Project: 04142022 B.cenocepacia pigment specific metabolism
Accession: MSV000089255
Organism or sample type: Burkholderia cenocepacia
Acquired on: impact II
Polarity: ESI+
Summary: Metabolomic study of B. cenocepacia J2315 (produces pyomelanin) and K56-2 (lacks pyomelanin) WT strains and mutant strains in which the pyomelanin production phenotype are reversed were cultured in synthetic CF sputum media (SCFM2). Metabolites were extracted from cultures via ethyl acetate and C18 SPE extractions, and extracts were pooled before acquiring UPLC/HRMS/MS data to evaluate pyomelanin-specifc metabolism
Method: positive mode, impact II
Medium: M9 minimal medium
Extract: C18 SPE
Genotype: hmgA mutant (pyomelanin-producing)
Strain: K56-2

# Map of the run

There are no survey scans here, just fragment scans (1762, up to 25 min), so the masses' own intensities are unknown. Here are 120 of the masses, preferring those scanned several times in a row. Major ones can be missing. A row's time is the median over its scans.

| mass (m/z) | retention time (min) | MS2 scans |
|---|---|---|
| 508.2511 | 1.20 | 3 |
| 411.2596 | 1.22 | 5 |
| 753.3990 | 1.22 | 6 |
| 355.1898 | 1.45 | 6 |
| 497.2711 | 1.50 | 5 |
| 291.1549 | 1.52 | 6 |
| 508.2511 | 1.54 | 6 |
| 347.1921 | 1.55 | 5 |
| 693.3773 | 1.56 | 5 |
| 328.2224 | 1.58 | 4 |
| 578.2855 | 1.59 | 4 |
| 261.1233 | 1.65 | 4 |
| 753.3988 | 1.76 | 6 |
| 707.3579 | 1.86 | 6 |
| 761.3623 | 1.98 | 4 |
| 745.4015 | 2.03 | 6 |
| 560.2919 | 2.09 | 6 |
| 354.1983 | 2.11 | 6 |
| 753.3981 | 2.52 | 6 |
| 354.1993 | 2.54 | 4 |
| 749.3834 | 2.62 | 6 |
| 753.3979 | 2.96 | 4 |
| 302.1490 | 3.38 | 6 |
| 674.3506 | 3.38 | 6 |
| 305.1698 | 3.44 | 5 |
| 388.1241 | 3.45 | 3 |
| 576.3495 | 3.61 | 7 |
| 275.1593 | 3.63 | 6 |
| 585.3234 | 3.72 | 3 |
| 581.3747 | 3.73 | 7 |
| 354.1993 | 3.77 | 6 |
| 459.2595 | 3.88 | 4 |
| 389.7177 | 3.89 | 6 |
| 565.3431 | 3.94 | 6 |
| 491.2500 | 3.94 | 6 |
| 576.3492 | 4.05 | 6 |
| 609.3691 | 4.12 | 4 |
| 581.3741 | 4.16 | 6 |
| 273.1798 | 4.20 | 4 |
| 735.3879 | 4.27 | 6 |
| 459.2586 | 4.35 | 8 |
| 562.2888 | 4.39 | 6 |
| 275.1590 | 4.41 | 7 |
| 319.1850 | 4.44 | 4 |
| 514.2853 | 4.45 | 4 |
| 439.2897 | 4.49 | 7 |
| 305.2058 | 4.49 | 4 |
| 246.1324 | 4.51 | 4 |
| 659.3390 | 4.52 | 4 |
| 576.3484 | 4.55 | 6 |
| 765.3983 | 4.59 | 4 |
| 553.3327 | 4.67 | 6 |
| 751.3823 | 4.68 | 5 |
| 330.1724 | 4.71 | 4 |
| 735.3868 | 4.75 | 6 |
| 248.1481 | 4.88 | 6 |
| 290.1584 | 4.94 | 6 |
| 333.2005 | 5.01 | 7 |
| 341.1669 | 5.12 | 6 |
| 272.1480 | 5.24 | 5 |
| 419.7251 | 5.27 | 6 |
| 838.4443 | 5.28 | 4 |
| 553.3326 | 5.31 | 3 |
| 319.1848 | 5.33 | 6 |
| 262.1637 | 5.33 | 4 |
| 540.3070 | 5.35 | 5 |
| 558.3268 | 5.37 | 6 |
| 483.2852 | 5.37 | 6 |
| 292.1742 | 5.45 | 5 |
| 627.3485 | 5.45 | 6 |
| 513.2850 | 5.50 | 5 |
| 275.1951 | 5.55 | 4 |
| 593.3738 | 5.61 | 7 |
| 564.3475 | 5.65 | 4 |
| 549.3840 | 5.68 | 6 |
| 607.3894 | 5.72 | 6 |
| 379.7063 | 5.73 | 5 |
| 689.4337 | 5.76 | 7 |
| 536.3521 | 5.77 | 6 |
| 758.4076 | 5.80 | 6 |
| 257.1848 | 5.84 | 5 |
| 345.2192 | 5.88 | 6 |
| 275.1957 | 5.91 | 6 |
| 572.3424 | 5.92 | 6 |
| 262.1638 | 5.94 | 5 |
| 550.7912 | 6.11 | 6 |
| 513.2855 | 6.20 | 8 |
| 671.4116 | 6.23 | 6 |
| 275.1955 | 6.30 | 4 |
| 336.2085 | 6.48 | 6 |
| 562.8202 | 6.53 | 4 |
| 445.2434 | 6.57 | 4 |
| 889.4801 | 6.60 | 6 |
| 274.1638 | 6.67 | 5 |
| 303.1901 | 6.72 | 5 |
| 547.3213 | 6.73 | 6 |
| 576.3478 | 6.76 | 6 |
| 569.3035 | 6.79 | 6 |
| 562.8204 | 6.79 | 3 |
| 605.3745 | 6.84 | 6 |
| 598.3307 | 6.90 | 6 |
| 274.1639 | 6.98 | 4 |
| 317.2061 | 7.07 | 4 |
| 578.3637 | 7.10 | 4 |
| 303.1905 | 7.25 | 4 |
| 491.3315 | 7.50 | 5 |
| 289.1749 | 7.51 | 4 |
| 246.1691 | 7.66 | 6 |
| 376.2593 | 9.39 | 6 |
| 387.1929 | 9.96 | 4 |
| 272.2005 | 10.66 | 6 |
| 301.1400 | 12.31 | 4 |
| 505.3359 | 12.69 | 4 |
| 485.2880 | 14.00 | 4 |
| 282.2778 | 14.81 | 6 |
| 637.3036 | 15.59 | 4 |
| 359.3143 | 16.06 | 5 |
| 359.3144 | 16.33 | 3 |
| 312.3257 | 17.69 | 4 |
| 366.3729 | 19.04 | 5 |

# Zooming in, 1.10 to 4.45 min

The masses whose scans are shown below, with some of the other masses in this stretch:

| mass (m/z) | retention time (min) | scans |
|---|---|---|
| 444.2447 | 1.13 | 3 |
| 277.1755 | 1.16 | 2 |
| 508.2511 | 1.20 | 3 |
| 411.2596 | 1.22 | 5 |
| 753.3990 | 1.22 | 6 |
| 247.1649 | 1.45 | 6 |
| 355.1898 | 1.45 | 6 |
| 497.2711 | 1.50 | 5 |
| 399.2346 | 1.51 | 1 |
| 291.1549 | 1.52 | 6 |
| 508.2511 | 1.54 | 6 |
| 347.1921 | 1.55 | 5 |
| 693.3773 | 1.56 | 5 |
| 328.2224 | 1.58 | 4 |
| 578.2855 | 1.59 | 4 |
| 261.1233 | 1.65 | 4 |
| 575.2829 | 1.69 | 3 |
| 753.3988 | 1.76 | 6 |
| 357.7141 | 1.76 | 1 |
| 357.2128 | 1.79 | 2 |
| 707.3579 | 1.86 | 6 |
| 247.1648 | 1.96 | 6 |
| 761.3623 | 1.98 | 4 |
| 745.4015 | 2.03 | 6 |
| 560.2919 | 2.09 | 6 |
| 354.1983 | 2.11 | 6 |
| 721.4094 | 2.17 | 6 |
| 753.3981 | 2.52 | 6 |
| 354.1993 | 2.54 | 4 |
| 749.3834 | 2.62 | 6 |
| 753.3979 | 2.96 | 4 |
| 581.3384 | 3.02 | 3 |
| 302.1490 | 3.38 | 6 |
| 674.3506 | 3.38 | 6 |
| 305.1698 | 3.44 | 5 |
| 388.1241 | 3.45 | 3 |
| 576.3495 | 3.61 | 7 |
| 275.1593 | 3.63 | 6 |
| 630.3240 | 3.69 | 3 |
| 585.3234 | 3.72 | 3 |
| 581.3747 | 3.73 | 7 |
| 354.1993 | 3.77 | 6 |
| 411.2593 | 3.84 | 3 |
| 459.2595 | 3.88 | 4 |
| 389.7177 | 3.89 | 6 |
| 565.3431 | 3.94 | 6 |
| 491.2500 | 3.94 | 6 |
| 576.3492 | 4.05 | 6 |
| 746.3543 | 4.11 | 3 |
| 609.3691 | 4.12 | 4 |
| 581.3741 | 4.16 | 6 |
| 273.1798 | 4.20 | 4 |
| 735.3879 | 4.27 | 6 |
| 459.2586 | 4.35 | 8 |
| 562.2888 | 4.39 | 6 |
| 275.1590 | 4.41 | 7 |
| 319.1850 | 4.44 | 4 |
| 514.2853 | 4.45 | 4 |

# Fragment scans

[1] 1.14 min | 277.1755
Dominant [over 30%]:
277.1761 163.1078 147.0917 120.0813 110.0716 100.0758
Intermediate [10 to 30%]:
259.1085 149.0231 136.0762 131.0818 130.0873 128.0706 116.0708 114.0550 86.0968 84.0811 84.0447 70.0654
Formula candidates: C12H25N2O5+, score 0.83. If right, neutral C12H24N2O5, [M+H]+. If C12H25N2O5+: fragments: 163.1078 C6H15N2O3+, 149.0231 C8H5O3+, 147.0917 C9H11N2+, 136.0762 C8H10NO+, 128.0706 C6H10NO2+, 120.0813 C8H10N+, 116.0708 C5H10NO2+, 114.0550 C5H8NO2+, 100.0758 C5H10NO+, 86.0968 C5H12N+, 84.0811 C5H10N+, 84.0447 C4H6NO+, 70.0654 C4H8N+. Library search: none.

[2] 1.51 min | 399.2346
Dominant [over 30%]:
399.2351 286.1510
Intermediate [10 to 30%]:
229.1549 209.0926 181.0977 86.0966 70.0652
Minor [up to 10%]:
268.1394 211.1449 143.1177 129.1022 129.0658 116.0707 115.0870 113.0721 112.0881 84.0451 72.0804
Reads as magnesium adduct ion (MgC18H35N2O6+). Estimated probability 0.51.

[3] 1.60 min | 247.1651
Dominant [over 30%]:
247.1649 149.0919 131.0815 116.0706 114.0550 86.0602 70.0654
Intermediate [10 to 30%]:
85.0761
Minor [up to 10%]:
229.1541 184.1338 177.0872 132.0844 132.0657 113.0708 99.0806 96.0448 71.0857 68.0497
Ion C11H23N2O4+, likely [M+H]+ of C11H22N2O4; structure open. Estimated probability 1.00.
Peak formulas, by exact mass:
- m/z 247.1649 C11H23N2O4+ precursor
- m/z 229.1541 C11H21N2O3+ loss of H2O
- m/z 177.0872 C6H13N2O4+ loss of C5H10
- m/z 149.0919 C5H13N2O3+ loss of C6H10O
- m/z 132.0657 C5H10NO3+
- m/z 116.0706 C5H10NO2+
- m/z 114.0550 C5H8NO2+
- m/z 99.0806 C6H11O+
- m/z 86.0602 C4H8NO+
- m/z 85.0761 C4H9N2+
- m/z 70.0654 C4H8N+
- m/z 68.0497 C4H6N+
Ranked candidates for C11H22N2O4 [M+H]+:
- 2-amino-5-[hexanoyl(hydroxy)amino]pentanoic acid, CCCCCC(=O)N(O)CCCC(N)C(=O)O, p=19%
- none of these, p=81%

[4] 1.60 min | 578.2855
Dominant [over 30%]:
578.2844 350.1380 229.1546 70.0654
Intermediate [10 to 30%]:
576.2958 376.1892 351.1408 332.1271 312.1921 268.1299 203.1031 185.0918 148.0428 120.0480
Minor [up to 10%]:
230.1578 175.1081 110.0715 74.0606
Ion C24H44N5O9S+, likely [M+H]+ of C24H43N5O9S; structure open. Estimated probability 0.97.
Peak formulas, by exact mass:
- m/z 578.2844 C24H44N5O9S+ precursor
- m/z 376.1892 C16H30N3O5S+
- m/z 350.1380 C13H24N3O6S+
- m/z 332.1271 C13H22N3O5S+
- m/z 312.1921 C15H26N3O4+
- m/z 268.1299 C12H18N3O4+
- m/z 229.1546 C11H21N2O3+
- m/z 203.1031 C8H15N2O4+
- m/z 185.0918 C8H13N2O3+
- m/z 175.1081 C7H15N2O3+
- m/z 148.0428 C5H10NO2S+
- m/z 120.0480 C4H10NOS+
- m/z 110.0715 C5H8N3+
- m/z 74.0606 C3H8NO+
- m/z 70.0654 C4H8N+

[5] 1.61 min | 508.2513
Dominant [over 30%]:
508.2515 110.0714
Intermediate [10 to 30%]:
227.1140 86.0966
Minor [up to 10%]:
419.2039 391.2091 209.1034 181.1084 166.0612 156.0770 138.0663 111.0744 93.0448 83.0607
Composition C22H34N7O7+; not identified further. Estimated probability 0.96. Class: Polypeptides.
Peak formulas, by exact mass:
- m/z 508.2515 C22H34N7O7+ precursor
- m/z 227.1140 C9H15N4O3+
- m/z 209.1034 C9H13N4O2+
- m/z 110.0714 C5H8N3+
- m/z 86.0966 C5H12N+

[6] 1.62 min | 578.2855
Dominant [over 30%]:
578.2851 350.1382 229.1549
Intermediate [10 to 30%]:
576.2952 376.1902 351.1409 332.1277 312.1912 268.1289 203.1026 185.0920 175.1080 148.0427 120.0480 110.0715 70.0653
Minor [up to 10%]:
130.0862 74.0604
Ion C24H44N5O9S+, likely [M+H]+ of C24H43N5O9S; structure open. Estimated probability 0.97.
Peak formulas, by exact mass:
- m/z 578.2851 C24H44N5O9S+ precursor
- m/z 376.1902 C16H30N3O5S+
- m/z 350.1382 C13H24N3O6S+
- m/z 332.1277 C13H22N3O5S+
- m/z 312.1912 C15H26N3O4+
- m/z 268.1289 C12H18N3O4+
- m/z 229.1549 C11H21N2O3+
- m/z 203.1026 C8H15N2O4+
- m/z 185.0920 C8H13N2O3+
- m/z 175.1080 C7H15N2O3+
- m/z 148.0427 C5H10NO2S+
- m/z 130.0862 C6H12NO2+
- m/z 120.0480 C4H10NOS+
- m/z 110.0715 C5H8N3+
- m/z 74.0604 C3H8NO+
- m/z 70.0653 C4H8N+

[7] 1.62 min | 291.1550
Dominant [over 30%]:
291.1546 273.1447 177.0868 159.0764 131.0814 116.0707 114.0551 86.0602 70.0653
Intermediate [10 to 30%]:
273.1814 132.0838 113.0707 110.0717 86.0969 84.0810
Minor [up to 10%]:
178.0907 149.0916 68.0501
Ion C12H23N2O6+, likely [M+H]+ of C12H22N2O6; structure open. Estimated probability 0.98. Class: Carboxylic acids and derivatives.
Peak formulas, by exact mass:
- m/z 291.1546 C12H23N2O6+ precursor
- m/z 273.1447 C12H21N2O5+ loss of H2O
- m/z 177.0868 C6H13N2O4+
- m/z 159.0764 C6H11N2O3+
- m/z 149.0916 C5H13N2O3+
- m/z 116.0707 C5H10NO2+
- m/z 114.0551 C5H8NO2+
- m/z 113.0707 C5H9N2O+
- m/z 86.0969 C5H12N+
- m/z 86.0602 C4H8NO+
- m/z 84.0810 C5H10N+
- m/z 70.0653 C4H8N+
- m/z 68.0501 C4H6N+

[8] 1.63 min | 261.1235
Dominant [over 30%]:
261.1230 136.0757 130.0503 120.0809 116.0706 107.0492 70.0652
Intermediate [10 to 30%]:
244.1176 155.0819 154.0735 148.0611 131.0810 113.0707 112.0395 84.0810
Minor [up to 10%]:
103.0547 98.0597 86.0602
cyclo(tyrosyl-prolyl), O=C1NC(Cc2ccc(O)cc2)C(=O)N2CCCC12 or a close isomer (C14H16N2O3, [M+H]+). Estimated probability 0.93.
Peak formulas, by exact mass:
- m/z 261.1230 C14H17N2O3+ precursor
- m/z 155.0819 C7H11N2O2+
- m/z 154.0735 C7H10N2O2+•
- m/z 136.0757 C8H10NO+
- m/z 130.0503 C5H8NO3+
- m/z 120.0809 C8H10N+
- m/z 116.0706 C5H10NO2+
- m/z 113.0707 C5H9N2O+
- m/z 112.0395 C5H6NO2+
- m/z 107.0492 C7H7O+
- m/z 103.0547 C8H7+
- m/z 98.0597 C5H8NO+
- m/z 86.0602 C4H8NO+
- m/z 84.0810 C5H10N+
- m/z 70.0652 C4H8N+
Ranked candidates for C14H16N2O3 [M+H]+:
- cyclo(tyrosyl-prolyl), O=C1NC(Cc2ccc(O)cc2)C(=O)N2CCCC12, p=49%
- O=C1NC2CCCN(C2=O)C1Cc1ccc(O)cc1, p=4%
- none of these, p=47%

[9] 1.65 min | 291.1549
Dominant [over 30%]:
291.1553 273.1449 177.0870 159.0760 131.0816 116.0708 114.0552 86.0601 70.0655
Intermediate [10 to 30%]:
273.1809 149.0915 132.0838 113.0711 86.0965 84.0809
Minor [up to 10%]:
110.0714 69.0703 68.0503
Ion C12H23N2O6+, likely [M+H]+ of C12H22N2O6; structure open. Estimated probability 0.98.
Peak formulas, by exact mass:
- m/z 291.1553 C12H23N2O6+ precursor
- m/z 273.1449 C12H21N2O5+ loss of H2O
- m/z 177.0870 C6H13N2O4+
- m/z 159.0760 C6H11N2O3+
- m/z 149.0915 C5H13N2O3+
- m/z 116.0708 C5H10NO2+
- m/z 114.0552 C5H8NO2+
- m/z 113.0711 C5H9N2O+
- m/z 86.0965 C5H12N+
- m/z 86.0601 C4H8NO+
- m/z 84.0809 C5H10N+
- m/z 70.0655 C4H8N+
- m/z 69.0703 C5H9+
- m/z 68.0503 C4H6N+

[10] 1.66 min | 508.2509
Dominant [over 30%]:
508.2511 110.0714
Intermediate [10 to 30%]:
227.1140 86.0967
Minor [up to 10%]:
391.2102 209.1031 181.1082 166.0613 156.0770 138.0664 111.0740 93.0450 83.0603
Composition C22H34N7O7+; not identified further. Estimated probability 0.96. Class: Polypeptides.
Peak formulas, by exact mass:
- m/z 508.2511 C22H34N7O7+ precursor
- m/z 227.1140 C9H15N4O3+
- m/z 110.0714 C5H8N3+
- m/z 86.0967 C5H12N+

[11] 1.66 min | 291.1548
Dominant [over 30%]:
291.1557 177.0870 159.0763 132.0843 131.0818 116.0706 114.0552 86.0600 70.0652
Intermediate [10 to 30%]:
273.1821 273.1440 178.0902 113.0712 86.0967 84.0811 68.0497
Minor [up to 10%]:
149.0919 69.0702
Ion C12H23N2O6+, likely [M+H]+ of C12H22N2O6; structure open. Estimated probability 0.98. Class: Carboxylic acids and derivatives.
Peak formulas, by exact mass:
- m/z 291.1557 C12H23N2O6+ precursor
- m/z 273.1440 C12H21N2O5+ loss of H2O
- m/z 177.0870 C6H13N2O4+
- m/z 159.0763 C6H11N2O3+
- m/z 149.0919 C5H13N2O3+
- m/z 116.0706 C5H10NO2+
- m/z 114.0552 C5H8NO2+
- m/z 113.0712 C5H9N2O+
- m/z 86.0967 C5H12N+
- m/z 86.0600 C4H8NO+
- m/z 84.0811 C5H10N+
- m/z 70.0652 C4H8N+
- m/z 69.0702 C5H9+
- m/z 68.0497 C4H6N+

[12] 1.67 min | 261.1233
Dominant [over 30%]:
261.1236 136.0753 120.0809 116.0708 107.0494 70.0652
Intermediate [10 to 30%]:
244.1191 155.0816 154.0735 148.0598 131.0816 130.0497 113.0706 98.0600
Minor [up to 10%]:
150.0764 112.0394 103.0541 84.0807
cyclo(tyrosyl-prolyl), O=C1NC(Cc2ccc(O)cc2)C(=O)N2CCCC12 or a close isomer (C14H16N2O3, [M+H]+). Estimated probability 0.93.
Peak formulas, by exact mass:
- m/z 261.1236 C14H17N2O3+ precursor
- m/z 244.1191 C14H16N2O2+•
- m/z 155.0816 C7H11N2O2+
- m/z 154.0735 C7H10N2O2+•
- m/z 136.0753 C8H10NO+
- m/z 130.0497 C5H8NO3+
- m/z 120.0809 C8H10N+
- m/z 116.0708 C5H10NO2+
- m/z 113.0706 C5H9N2O+
- m/z 112.0394 C5H6NO2+
- m/z 107.0494 C7H7O+
- m/z 103.0541 C8H7+
- m/z 98.0600 C5H8NO+
- m/z 84.0807 C5H10N+
- m/z 70.0652 C4H8N+
Ranked candidates for C14H16N2O3 [M+H]+:
- cyclo(tyrosyl-prolyl), O=C1NC(Cc2ccc(O)cc2)C(=O)N2CCCC12, p=49%
- O=C1NC2CCCN(C2=O)C1Cc1ccc(O)cc1, p=4%
- none of these, p=47%

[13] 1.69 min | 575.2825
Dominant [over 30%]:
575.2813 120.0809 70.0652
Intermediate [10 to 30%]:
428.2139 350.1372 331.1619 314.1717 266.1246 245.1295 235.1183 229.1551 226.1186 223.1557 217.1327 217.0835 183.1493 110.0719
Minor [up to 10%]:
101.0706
Ion C27H39N6O8+, likely [M+H]+ of C27H38N6O8; structure open. Estimated probability 0.92.
Peak formulas, by exact mass:
- m/z 575.2813 C27H39N6O8+ precursor
- m/z 428.2139 C18H30N5O7+
- m/z 350.1372 C21H20NO4+
- m/z 331.1619 C13H23N4O6+
- m/z 314.1717 C14H24N3O5+
- m/z 245.1295 C14H17N2O2+
- m/z 229.1551 C11H21N2O3+
- m/z 226.1186 C10H16N3O3+
- m/z 223.1557 C11H19N4O+
- m/z 217.1327 C13H17N2O+
- m/z 217.0835 C9H9N6O+
- m/z 183.1493 C10H19N2O+
- m/z 120.0809 C8H10N+
- m/z 110.0719 C5H8N3+
- m/z 101.0706 C4H9N2O+
- m/z 70.0652 C4H8N+
Ranked candidates for C27H38N6O8 [M+H]+:
- NC(=O)CCC(NC(=O)C1CCCN1C(=O)C1CCCN1C(=O)C(N)Cc1ccccc1)C(=O)NC(CO)C(=O)O, p=57%
- none of these, p=43%

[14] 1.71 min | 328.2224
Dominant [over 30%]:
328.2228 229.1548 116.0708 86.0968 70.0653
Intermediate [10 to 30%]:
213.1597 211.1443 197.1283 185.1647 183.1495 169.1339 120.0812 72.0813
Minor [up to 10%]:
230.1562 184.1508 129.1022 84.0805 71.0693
Composition C16H30N3O4+; not identified further. May be an in-source fragment. Estimated probability 1.00.
Peak formulas, by exact mass:
- m/z 328.2228 C16H30N3O4+ precursor
- m/z 229.1548 C11H21N2O3+ loss of C5H9NO
- m/z 213.1597 C11H21N2O2+
- m/z 211.1443 C11H19N2O2+
- m/z 197.1283 C10H17N2O2+
- m/z 185.1647 C10H21N2O+
- m/z 183.1495 C10H19N2O+
- m/z 169.1339 C9H17N2O+
- m/z 129.1022 C6H13N2O+
- m/z 120.0812 C8H10N+
- m/z 116.0708 C5H10NO2+
- m/z 86.0968 C5H12N+
- m/z 84.0805 C5H10N+
- m/z 72.0813 C4H10N+
- m/z 70.0653 C4H8N+

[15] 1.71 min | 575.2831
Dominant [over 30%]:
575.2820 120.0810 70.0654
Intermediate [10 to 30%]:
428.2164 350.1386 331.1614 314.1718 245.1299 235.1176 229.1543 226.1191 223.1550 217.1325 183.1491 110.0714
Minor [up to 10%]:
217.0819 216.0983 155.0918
Ion C27H39N6O8+, likely [M+H]+ of C27H38N6O8; structure open. Estimated probability 0.92.
Peak formulas, by exact mass:
- m/z 575.2820 C27H39N6O8+ precursor
- m/z 350.1386 C21H20NO4+
- m/z 331.1614 C13H23N4O6+
- m/z 314.1718 C14H24N3O5+
- m/z 245.1299 C14H17N2O2+
- m/z 229.1543 C11H21N2O3+
- m/z 226.1191 C10H16N3O3+
- m/z 217.1325 C13H17N2O+
- m/z 216.0983 C8H14N3O4+
- m/z 183.1491 C10H19N2O+
- m/z 155.0918 C6H11N4O+
- m/z 120.0810 C8H10N+
- m/z 110.0714 C5H8N3+
- m/z 70.0654 C4H8N+
Ranked candidates for C27H38N6O8 [M+H]+:
- NC(=O)CCC(NC(=O)C1CCCN1C(=O)C1CCCN1C(=O)C(N)Cc1ccccc1)C(=O)NC(CO)C(=O)O, p=57%
- none of these, p=43%

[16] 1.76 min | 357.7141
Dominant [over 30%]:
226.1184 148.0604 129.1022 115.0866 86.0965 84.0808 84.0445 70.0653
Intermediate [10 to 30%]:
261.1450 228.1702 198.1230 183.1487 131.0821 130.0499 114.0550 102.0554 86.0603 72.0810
Low-mass fragments fit 130.0499 C5H8NO3+, 115.0866 C5H11N2O+, 114.0550 C5H8NO2+, 102.0554 C4H8NO2+, 86.0965 C5H12N+, 86.0603 C4H8NO+, 84.0808 C5H10N+, 84.0445 C4H6NO+, 72.0810 C4H10N+, 70.0653 C4H8N+. Formula: undetermined. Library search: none.

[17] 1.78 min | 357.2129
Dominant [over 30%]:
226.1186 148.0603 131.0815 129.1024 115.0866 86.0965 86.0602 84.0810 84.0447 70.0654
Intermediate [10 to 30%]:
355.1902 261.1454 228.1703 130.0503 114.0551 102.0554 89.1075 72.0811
Ion C16H29N4O5+, likely [M+H]+ of C16H28N4O5; structure open. Estimated probability 0.94.
Peak formulas, by exact mass:
- m/z 261.1454 C11H21N2O5+ loss of C5H8N2
- m/z 228.1703 C11H22N3O2+
- m/z 226.1186 C10H16N3O3+
- m/z 148.0603 C5H10NO4+
- m/z 130.0503 C5H8NO3+
- m/z 129.1024 C6H13N2O+
- m/z 115.0866 C5H11N2O+
- m/z 114.0551 C5H8NO2+
- m/z 102.0554 C4H8NO2+
- m/z 89.1075 C4H13N2+
- m/z 86.0965 C5H12N+
- m/z 86.0602 C4H8NO+
- m/z 84.0810 C5H10N+
- m/z 84.0447 C4H6NO+
- m/z 72.0811 C4H10N+
- m/z 70.0654 C4H8N+

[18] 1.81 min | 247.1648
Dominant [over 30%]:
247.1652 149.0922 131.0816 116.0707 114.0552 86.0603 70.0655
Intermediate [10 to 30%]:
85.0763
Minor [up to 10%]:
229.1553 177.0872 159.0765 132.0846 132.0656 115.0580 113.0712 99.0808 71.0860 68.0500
Ion C11H23N2O4+, likely [M+H]+ of C11H22N2O4; structure open. Estimated probability 1.00.
Peak formulas, by exact mass:
- m/z 247.1652 C11H23N2O4+ precursor
- m/z 229.1553 C11H21N2O3+ loss of H2O
- m/z 177.0872 C6H13N2O4+ loss of C5H10
- m/z 159.0765 C6H11N2O3+ loss of C5H12O
- m/z 149.0922 C5H13N2O3+ loss of C6H10O
- m/z 132.0656 C5H10NO3+
- m/z 116.0707 C5H10NO2+
- m/z 114.0552 C5H8NO2+
- m/z 99.0808 C6H11O+
- m/z 86.0603 C4H8NO+
- m/z 85.0763 C4H9N2+
- m/z 71.0860 C5H11+
- m/z 70.0655 C4H8N+
- m/z 68.0500 C4H6N+
Ranked candidates for C11H22N2O4 [M+H]+:
- 2-amino-5-[hexanoyl(hydroxy)amino]pentanoic acid, CCCCCC(=O)N(O)CCCC(N)C(=O)O, p=19%
- none of these, p=81%

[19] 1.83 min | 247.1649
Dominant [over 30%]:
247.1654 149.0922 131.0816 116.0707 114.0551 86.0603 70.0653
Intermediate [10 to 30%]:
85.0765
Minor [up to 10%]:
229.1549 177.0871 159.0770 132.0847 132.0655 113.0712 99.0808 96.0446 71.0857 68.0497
Ion C11H23N2O4+, likely [M+H]+ of C11H22N2O4; structure open. Estimated probability 1.00. Class: Carboxylic acids and derivatives.
Peak formulas, by exact mass:
- m/z 247.1654 C11H23N2O4+ precursor
- m/z 229.1549 C11H21N2O3+ loss of H2O
- m/z 177.0871 C6H13N2O4+ loss of C5H10
- m/z 159.0770 C6H11N2O3+ loss of C5H12O
- m/z 149.0922 C5H13N2O3+ loss of C6H10O
- m/z 132.0655 C5H10NO3+
- m/z 116.0707 C5H10NO2+
- m/z 114.0551 C5H8NO2+
- m/z 99.0808 C6H11O+
- m/z 86.0603 C4H8NO+
- m/z 85.0765 C4H9N2+
- m/z 71.0857 C5H11+
- m/z 70.0653 C4H8N+
- m/z 68.0497 C4H6N+
Ranked candidates for C11H22N2O4 [M+H]+:
- 2-amino-5-[hexanoyl(hydroxy)amino]pentanoic acid, CCCCCC(=O)N(O)CCCC(N)C(=O)O, p=19%
- none of these, p=81%

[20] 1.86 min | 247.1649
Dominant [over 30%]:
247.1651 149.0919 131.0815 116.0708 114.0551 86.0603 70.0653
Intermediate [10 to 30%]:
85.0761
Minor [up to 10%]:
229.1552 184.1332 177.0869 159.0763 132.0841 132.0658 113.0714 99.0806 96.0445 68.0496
Ion C11H23N2O4+, likely [M+H]+ of C11H22N2O4; structure open. Estimated probability 1.00.
Peak formulas, by exact mass:
- m/z 247.1651 C11H23N2O4+ precursor
- m/z 229.1552 C11H21N2O3+ loss of H2O
- m/z 177.0869 C6H13N2O4+ loss of C5H10
- m/z 159.0763 C6H11N2O3+ loss of C5H12O
- m/z 149.0919 C5H13N2O3+ loss of C6H10O
- m/z 132.0658 C5H10NO3+
- m/z 116.0708 C5H10NO2+
- m/z 114.0551 C5H8NO2+
- m/z 99.0806 C6H11O+
- m/z 86.0603 C4H8NO+
- m/z 85.0761 C4H9N2+
- m/z 70.0653 C4H8N+
- m/z 68.0496 C4H6N+
Ranked candidates for C11H22N2O4 [M+H]+:
- 2-amino-5-[hexanoyl(hydroxy)amino]pentanoic acid, CCCCCC(=O)N(O)CCCC(N)C(=O)O, p=19%
- none of these, p=81%

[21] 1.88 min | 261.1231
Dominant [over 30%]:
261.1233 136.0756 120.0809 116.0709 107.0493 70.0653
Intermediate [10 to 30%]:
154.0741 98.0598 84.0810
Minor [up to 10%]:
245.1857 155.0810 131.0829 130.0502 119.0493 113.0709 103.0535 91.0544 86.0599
cyclo(tyrosyl-prolyl), O=C1NC(Cc2ccc(O)cc2)C(=O)N2CCCC12 or a close isomer (C14H16N2O3, [M+H]+). Estimated probability 0.96.
Peak formulas, by exact mass:
- m/z 261.1233 C14H17N2O3+ precursor
- m/z 155.0810 C7H11N2O2+
- m/z 154.0741 C7H10N2O2+•
- m/z 136.0756 C8H10NO+
- m/z 130.0502 C5H8NO3+
- m/z 120.0809 C8H10N+
- m/z 119.0493 C8H7O+
- m/z 116.0709 C5H10NO2+
- m/z 113.0709 C5H9N2O+
- m/z 107.0493 C7H7O+
- m/z 103.0535 C8H7+
- m/z 98.0598 C5H8NO+
- m/z 91.0544 C7H7+
- m/z 86.0599 C4H8NO+
- m/z 84.0810 C5H10N+
- m/z 70.0653 C4H8N+

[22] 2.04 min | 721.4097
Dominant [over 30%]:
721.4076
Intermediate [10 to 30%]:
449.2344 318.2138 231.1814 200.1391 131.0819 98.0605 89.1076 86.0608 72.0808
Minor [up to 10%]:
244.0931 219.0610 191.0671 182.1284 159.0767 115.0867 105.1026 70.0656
Low-mass fragments fit 115.0867 C5H11N2O+, 105.1026 C4H13N2O+, 98.0605 C5H8NO+, 89.1076 C4H13N2+, 86.0608 C4H8NO+, 72.0808 C4H10N+, 70.0656 C4H8N+. Formula: undetermined. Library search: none.

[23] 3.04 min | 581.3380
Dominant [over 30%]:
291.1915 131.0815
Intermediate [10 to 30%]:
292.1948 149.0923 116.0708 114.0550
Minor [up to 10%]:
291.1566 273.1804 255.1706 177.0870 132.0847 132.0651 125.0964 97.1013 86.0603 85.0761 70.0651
Low-mass fragments fit 116.0708 C5H10NO2+, 114.0550 C5H8NO2+, 86.0603 C4H8NO+. Formula: undetermined. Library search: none.

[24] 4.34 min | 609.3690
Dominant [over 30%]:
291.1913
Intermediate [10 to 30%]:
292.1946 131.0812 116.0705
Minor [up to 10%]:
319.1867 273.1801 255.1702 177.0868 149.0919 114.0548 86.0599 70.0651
Low-mass fragments fit 116.0705 C5H10NO2+, 114.0548 C5H8NO2+. Formula: undetermined. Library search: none.

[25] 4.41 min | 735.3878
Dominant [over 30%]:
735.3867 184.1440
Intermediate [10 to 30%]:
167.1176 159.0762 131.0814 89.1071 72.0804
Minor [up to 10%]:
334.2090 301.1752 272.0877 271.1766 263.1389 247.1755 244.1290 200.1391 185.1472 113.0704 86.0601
Ion C30H55N8O13+, likely [M+H]+ of C30H54N8O13; structure open. Estimated probability 0.76.
Peak formulas, by exact mass:
- m/z 735.3867 C30H55N8O13+ precursor
- m/z 334.2090 C13H28N5O5+
- m/z 271.1766 C12H23N4O3+
- m/z 263.1389 C14H19N2O3+
- m/z 247.1755 C10H23N4O3+
- m/z 200.1391 C9H18N3O2+
- m/z 184.1440 C9H18N3O+
- m/z 167.1176 C9H15N2O+
- m/z 159.0762 C6H11N2O3+
- m/z 113.0704 C5H9N2O+
- m/z 89.1071 C4H13N2+
- m/z 86.0601 C4H8NO+
- m/z 72.0804 C4H10N+

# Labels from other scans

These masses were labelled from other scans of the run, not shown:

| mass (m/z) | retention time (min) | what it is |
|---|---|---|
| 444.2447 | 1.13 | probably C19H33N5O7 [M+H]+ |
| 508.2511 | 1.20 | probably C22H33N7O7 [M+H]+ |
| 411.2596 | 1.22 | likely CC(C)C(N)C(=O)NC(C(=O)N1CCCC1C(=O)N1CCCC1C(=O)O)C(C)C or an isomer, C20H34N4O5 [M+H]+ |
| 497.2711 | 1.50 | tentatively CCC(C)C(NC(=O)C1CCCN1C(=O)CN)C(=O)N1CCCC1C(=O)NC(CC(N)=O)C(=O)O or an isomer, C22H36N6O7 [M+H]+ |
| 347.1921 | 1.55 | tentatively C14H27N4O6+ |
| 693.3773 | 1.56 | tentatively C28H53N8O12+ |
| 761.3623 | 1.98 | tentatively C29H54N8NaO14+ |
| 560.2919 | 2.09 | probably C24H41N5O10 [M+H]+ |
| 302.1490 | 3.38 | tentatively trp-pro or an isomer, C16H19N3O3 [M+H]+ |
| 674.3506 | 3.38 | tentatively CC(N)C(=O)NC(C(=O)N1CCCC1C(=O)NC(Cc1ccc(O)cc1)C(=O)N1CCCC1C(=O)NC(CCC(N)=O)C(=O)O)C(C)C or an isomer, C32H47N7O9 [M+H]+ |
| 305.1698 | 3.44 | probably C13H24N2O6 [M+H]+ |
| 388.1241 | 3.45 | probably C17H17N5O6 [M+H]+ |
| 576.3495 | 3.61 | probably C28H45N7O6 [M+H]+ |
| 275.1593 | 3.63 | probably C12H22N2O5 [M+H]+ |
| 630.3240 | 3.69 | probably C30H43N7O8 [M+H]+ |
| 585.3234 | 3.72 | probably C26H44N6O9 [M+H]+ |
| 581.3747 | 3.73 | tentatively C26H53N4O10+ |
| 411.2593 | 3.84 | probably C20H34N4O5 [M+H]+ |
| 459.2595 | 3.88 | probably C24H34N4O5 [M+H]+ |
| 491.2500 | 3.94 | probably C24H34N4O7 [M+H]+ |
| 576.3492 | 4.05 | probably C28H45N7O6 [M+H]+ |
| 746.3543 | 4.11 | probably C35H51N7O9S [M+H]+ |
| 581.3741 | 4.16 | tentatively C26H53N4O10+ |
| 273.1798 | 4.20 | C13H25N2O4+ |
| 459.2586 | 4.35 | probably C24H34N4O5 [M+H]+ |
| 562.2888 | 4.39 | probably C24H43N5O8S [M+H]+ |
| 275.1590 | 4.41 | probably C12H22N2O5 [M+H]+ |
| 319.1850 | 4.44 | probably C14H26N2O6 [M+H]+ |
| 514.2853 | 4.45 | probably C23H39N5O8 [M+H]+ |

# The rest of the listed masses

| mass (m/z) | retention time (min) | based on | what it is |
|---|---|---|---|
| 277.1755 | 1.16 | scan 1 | not assigned |
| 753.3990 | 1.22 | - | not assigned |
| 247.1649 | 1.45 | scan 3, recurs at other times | probably C11H22N2O4 [M+H]+ (perhaps background, or a peak's tail) |
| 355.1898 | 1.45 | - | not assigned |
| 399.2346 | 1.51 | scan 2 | probably a magnesium adduct ion |
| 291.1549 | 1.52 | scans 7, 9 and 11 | probably C12H22N2O6 [M+H]+ |
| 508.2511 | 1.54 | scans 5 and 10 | C22H34N7O7+ |
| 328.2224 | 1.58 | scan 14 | C16H30N3O4+ |
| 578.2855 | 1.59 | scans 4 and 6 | probably C24H43N5O9S [M+H]+ |
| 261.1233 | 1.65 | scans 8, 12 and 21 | cyclo(tyrosyl-prolyl) or an isomer, C14H16N2O3 [M+H]+ |
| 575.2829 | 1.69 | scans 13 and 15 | probably C27H38N6O8 [M+H]+ |
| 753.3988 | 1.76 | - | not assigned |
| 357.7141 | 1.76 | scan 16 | not assigned |
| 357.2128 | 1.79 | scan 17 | probably C16H28N4O5 [M+H]+ |
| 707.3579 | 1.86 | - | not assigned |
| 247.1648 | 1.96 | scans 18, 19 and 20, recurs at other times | probably C11H22N2O4 [M+H]+ (perhaps background, or a peak's tail) |
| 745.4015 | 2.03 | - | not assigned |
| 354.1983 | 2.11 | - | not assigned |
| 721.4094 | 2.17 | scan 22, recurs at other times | not assigned (perhaps background, or a peak's tail) |
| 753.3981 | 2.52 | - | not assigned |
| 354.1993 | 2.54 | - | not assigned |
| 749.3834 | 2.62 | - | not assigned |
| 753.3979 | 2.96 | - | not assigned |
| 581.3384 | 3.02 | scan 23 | not assigned |
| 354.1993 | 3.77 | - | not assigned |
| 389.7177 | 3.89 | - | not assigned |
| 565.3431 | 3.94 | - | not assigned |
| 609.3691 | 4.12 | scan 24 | not assigned |
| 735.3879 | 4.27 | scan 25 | probably C30H54N8O13 [M+H]+ |